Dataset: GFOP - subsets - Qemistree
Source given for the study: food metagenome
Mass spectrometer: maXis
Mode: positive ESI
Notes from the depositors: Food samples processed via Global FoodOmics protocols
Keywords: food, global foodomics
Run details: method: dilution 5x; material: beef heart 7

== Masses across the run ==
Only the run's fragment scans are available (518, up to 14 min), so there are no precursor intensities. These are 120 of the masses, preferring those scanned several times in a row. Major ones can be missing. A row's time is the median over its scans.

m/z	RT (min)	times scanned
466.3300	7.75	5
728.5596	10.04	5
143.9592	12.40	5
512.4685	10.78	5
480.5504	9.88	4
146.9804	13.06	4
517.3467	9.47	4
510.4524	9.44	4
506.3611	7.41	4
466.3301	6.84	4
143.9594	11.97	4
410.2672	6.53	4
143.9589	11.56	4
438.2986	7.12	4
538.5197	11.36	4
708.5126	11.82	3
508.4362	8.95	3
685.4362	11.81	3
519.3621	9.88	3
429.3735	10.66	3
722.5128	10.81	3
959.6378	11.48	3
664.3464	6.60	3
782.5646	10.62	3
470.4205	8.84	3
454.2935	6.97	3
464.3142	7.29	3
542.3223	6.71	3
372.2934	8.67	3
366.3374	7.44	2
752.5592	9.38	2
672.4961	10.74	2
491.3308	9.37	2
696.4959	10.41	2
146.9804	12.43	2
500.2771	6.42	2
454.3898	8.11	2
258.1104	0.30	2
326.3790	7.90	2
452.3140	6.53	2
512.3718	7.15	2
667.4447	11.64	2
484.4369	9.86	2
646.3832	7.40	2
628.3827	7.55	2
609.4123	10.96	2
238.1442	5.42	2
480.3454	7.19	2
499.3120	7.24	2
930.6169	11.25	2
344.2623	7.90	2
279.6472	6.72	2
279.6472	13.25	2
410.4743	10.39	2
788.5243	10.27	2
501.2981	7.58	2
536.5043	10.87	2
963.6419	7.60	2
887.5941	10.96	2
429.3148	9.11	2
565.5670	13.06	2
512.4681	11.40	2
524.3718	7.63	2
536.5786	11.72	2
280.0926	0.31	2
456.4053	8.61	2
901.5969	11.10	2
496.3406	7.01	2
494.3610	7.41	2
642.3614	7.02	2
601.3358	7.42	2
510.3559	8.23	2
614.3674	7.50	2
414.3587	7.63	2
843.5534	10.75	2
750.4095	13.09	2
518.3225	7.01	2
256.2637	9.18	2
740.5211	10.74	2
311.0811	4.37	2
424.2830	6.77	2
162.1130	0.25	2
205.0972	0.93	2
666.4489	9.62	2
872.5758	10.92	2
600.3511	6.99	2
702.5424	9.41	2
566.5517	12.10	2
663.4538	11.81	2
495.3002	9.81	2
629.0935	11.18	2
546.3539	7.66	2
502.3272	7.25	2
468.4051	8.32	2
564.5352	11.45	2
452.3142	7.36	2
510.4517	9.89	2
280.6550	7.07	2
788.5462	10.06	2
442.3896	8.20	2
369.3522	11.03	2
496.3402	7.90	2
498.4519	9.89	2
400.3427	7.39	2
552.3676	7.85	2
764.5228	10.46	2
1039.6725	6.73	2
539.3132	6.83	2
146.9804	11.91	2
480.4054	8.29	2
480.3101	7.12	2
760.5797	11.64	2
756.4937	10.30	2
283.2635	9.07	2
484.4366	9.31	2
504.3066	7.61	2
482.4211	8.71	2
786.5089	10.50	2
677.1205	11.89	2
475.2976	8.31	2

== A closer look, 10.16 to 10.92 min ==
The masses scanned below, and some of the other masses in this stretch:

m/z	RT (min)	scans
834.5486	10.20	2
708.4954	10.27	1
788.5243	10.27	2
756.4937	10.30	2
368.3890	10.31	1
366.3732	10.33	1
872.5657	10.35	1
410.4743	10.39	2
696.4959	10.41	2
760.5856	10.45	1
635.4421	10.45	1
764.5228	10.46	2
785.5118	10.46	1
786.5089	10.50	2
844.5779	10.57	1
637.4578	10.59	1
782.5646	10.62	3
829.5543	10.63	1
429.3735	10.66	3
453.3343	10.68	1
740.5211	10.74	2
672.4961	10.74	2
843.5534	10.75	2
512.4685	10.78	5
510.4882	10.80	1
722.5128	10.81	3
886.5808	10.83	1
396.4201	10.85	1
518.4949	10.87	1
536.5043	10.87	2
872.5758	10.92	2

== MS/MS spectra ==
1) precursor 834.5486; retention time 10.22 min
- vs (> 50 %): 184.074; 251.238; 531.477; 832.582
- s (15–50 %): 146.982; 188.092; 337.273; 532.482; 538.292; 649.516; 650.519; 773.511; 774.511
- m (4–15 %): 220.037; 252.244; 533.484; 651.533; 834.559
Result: No formula scored well. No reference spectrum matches.

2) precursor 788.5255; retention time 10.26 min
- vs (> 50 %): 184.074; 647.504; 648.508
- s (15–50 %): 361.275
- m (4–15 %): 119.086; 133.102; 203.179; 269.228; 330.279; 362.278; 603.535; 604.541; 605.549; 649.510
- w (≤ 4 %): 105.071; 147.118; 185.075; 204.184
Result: Composition C45H75NO8P+; not identified further.

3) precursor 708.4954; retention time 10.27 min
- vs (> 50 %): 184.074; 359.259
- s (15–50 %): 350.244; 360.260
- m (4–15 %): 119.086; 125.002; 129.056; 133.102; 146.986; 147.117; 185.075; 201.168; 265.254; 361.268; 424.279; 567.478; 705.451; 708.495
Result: Composition C40H71NO7P+; not identified further. Likely class: Glycerophospholipids.
Annotated peaks:
119.086 = C9H11+
129.056 = C6H9O3+
133.102 = C10H13+
146.986 = C4H4O4P+
147.117 = C11H15+
265.254 = C18H33O+
359.259 = C23H35O3+
708.495 = precursor

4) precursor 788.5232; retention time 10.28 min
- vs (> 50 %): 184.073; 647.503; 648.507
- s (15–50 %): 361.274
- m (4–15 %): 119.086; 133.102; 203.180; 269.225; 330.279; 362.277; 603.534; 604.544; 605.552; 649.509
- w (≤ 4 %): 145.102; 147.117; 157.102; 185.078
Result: Composition C45H75NO8P+; not identified further.

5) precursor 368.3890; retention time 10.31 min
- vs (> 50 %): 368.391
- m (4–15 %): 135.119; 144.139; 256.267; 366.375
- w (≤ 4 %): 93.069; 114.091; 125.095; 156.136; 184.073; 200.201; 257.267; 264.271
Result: Composition C24H50NO+; not identified further. This scan alone may not settle the call.

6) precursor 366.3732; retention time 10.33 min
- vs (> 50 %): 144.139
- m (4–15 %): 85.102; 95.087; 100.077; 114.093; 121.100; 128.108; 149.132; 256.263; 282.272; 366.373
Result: Ion C24H48NO+, likely [M+H]+ of C24H47NO; structure open. This scan alone may not settle the call.
Annotated peaks:
85.102 = C6H13+
100.077 = C5H10NO+
114.093 = C6H12NO+
128.108 = C7H14NO+
144.139 = C8H18NO+
366.373 = precursor

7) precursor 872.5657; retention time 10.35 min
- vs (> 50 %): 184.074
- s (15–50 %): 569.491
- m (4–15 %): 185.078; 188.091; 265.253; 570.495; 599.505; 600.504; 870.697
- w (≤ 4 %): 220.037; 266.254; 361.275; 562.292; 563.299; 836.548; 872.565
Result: Ion C46H83NO12P+, likely [M+H]+ of C46H82NO12P; structure open. Likely class: Glycerophospholipids.
Annotated peaks:
599.505 = C39H67O4+
872.565 = precursor

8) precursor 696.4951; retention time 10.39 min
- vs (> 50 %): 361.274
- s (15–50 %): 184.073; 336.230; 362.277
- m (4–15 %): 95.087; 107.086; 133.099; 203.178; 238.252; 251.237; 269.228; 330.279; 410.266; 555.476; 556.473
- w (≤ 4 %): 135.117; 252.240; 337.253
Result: Composition C39H71NO7P+; not identified further. Likely class: Glycerophospholipids.
Annotated peaks:
107.086 = C8H11+
269.228 = C20H29+
361.274 = C23H37O3+

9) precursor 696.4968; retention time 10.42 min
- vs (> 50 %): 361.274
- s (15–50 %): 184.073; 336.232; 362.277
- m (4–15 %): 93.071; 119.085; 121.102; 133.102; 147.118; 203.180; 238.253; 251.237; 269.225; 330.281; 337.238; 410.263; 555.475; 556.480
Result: Composition C39H71NO7P+; not identified further. Likely class: Glycerophospholipids.
Annotated peaks:
119.085 = C9H11+
121.102 = C9H13+
133.102 = C10H13+
147.118 = C11H15+
203.180 = C15H23+
238.253 = C16H32N+
251.237 = C17H31O+
330.281 = C22H36NO+
336.232 = C16H35NO4P+
361.274 = C23H37O3+

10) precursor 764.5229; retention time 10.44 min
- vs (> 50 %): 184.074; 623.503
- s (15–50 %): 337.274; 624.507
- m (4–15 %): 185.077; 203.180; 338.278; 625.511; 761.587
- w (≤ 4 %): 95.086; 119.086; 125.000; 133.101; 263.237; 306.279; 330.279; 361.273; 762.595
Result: Composition C43H75NO8P+; not identified further. Likely class: Glycerophospholipids.
Annotated peaks:
203.180 = C15H23+

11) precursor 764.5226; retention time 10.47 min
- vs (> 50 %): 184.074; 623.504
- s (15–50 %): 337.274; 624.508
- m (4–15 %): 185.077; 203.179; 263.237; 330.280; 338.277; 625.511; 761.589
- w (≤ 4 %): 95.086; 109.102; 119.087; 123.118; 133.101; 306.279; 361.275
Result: Composition C43H75NO8P+; not identified further. Likely class: Glycerophospholipids.
Annotated peaks:
203.179 = C15H23+
330.280 = C22H36NO+
337.274 = C21H37O3+

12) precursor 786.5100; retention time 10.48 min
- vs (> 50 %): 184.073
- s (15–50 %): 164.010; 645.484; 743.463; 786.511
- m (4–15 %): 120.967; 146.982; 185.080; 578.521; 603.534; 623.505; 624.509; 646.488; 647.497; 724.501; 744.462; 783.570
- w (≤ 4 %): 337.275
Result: Best ion formula, uncertain: C45H73NO8P+. This scan alone may not settle the call.
Annotated peaks:
623.505 = C41H67O4+
646.488 = C42H64NO4+
744.462 = C42H67NO8P+
786.511 = precursor

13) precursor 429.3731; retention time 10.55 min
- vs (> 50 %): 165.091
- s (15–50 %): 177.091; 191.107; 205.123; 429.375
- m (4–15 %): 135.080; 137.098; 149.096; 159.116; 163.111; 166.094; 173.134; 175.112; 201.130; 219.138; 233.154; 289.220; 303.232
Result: Ion C29H49O2+, likely [M+H]+ of C29H48O2; structure open. Likely class: Prenol lipids.
Annotated peaks:
135.080 = C9H11O+
149.096 = C10H13O+
165.091 = C10H13O2+
173.134 = C13H17+
175.112 = C12H15O+
177.091 = C11H13O2+
191.107 = C12H15O2+
205.123 = C13H17O2+
233.154 = C15H21O2+
429.375 = precursor

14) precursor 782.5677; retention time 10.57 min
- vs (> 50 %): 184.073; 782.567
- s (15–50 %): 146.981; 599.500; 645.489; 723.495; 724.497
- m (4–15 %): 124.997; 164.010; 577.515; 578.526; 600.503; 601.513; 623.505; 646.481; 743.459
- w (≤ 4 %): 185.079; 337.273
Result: Composition C42H82NNaO8P+; not identified further. Likely class: Glycerophospholipids.
Annotated peaks:
646.481 = C33H70NNaO7P+
723.495 = C39H73NaO8P+
782.567 = precursor

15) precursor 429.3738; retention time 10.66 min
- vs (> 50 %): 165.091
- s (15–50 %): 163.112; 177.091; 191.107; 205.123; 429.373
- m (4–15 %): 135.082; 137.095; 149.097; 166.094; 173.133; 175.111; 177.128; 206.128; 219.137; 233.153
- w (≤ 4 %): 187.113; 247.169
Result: Ion C29H49O2+, likely [M+H]+ of C29H48O2; structure open. Likely class: Prenol lipids.
Annotated peaks:
135.082 = C9H11O+
149.097 = C10H13O+
163.112 = C11H15O+
165.091 = C10H13O2+
173.133 = C13H17+
177.128 = C12H17O+
191.107 = C12H15O2+
205.123 = C13H17O2+
429.373 = precursor

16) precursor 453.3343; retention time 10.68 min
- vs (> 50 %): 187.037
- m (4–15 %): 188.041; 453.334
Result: Best ion formula, uncertain: C28H46NaO3+. This ion alone may not settle the call.
Annotated peaks:
187.037 = C9H8NaO3+
453.334 = precursor

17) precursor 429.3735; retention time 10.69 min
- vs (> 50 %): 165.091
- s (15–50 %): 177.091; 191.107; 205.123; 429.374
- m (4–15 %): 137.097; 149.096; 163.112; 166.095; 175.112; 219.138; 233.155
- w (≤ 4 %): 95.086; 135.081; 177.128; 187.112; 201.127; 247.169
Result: Composition C29H49O2+; not identified further. Likely class: Prenol lipids.
Annotated peaks:
137.097 = C9H13O+
149.096 = C10H13O+
163.112 = C11H15O+
165.091 = C10H13O2+
175.112 = C12H15O+
177.091 = C11H13O2+
191.107 = C12H15O2+
205.123 = C13H17O2+
233.155 = C15H21O2+
429.374 = precursor

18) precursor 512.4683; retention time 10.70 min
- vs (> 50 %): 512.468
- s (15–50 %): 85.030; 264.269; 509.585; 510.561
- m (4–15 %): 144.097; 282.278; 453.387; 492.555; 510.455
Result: Composition C31H62NO4+; not identified further. This scan alone may not settle the call.

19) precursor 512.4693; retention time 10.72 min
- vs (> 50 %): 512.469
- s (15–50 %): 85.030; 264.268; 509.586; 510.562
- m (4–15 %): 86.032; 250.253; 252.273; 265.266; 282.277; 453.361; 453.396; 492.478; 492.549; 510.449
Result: Best ion formula, uncertain: C31H62NO4+. This scan alone may not settle the call.

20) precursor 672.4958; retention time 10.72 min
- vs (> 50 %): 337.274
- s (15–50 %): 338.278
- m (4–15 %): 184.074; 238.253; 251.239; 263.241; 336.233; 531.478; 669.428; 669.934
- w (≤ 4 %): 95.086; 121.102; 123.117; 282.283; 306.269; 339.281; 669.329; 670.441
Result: Composition C37H71NO7P+; not identified further.

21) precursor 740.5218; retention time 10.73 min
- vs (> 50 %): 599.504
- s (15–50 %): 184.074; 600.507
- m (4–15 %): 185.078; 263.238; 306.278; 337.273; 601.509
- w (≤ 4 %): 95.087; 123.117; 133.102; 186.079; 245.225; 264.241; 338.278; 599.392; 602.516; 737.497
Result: Composition C41H75NO8P+; not identified further.

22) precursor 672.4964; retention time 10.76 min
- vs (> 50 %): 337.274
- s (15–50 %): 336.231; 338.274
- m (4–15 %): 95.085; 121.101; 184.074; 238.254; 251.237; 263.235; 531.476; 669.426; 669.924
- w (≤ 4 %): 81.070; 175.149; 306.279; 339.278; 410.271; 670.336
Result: Composition C37H71NO7P+; not identified further.

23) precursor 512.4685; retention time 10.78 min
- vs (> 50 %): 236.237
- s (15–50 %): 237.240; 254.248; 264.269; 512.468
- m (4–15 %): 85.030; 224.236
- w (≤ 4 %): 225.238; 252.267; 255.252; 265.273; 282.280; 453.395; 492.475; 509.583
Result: Composition C31H62NO4+; not identified further.
Annotated peaks:
85.030 = C4H5O2+
236.237 = C16H30N+
264.269 = C18H34N+
512.468 = precursor

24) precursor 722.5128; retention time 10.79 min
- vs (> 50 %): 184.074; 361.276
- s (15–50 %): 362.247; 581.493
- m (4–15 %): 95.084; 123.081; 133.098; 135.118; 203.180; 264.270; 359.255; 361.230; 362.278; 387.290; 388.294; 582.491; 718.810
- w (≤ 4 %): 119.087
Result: Composition C41H73NO7P+; not identified further. Likely class: Glycerophospholipids.
Annotated peaks:
123.081 = C8H11O+
135.118 = C10H15+
203.180 = C15H23+
264.270 = C18H34N+
361.276 = C23H37O3+
362.247 = C18H37NO4P+
387.290 = C25H39O3+
582.491 = C38H64NO3+

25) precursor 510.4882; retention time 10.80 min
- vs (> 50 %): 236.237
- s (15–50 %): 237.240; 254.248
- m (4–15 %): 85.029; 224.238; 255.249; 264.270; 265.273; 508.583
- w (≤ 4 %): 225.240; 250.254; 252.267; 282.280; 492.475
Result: Composition C32H64NO3+; not identified further. This scan alone may not settle the call.

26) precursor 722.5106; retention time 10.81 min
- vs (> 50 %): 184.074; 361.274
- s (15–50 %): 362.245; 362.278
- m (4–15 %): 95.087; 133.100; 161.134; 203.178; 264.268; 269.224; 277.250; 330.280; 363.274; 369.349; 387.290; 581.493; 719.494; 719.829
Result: Best ion formula, uncertain: C41H73NO7P+. This scan alone may not settle the call.

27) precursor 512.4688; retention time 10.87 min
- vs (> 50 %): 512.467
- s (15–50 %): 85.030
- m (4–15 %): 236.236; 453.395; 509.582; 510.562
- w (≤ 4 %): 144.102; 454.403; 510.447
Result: Fragments are those of a acylcarnitine. Mass fits CAR 24:0, C31H61NO4, as [M+H]+.
Annotated peaks:
85.030 = C4H5O2+
453.395 = C28H53O4+
512.467 = precursor

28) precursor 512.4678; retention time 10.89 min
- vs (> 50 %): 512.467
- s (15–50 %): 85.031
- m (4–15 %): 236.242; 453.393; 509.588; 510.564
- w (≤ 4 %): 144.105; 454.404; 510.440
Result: Composition C31H62NO4+; not identified further. This scan alone may not settle the call.

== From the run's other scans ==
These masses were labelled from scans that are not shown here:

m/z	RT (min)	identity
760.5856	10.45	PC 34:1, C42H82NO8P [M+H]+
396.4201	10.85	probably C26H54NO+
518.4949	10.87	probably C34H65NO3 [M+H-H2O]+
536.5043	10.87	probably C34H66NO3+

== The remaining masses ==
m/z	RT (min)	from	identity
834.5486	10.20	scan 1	unlabelled
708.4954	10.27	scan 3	C40H71NO7P+
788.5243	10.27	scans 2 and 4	probably C45H75NO8P+
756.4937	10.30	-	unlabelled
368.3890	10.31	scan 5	probably C24H50NO+
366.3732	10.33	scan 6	probably C24H47NO [M+H]+
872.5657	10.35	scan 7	probably C46H82NO12P [M+H]+
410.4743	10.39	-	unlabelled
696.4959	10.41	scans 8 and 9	C39H71NO7P+
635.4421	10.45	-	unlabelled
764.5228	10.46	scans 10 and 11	C43H75NO8P+
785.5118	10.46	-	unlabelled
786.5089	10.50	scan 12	tentatively C45H73NO8P+
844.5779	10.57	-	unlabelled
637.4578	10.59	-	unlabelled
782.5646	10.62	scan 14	C42H82NNaO8P+
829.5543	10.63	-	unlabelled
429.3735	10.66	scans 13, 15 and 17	probably C29H48O2 [M+H]+
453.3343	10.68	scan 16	tentatively C28H46NaO3+
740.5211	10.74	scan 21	probably C41H75NO8P+
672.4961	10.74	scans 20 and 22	probably C37H71NO7P+
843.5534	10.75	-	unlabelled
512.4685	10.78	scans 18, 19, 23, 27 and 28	CAR 24:0, C31H61NO4 [M+H]+
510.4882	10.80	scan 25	probably C32H64NO3+
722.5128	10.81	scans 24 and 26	C41H73NO7P+
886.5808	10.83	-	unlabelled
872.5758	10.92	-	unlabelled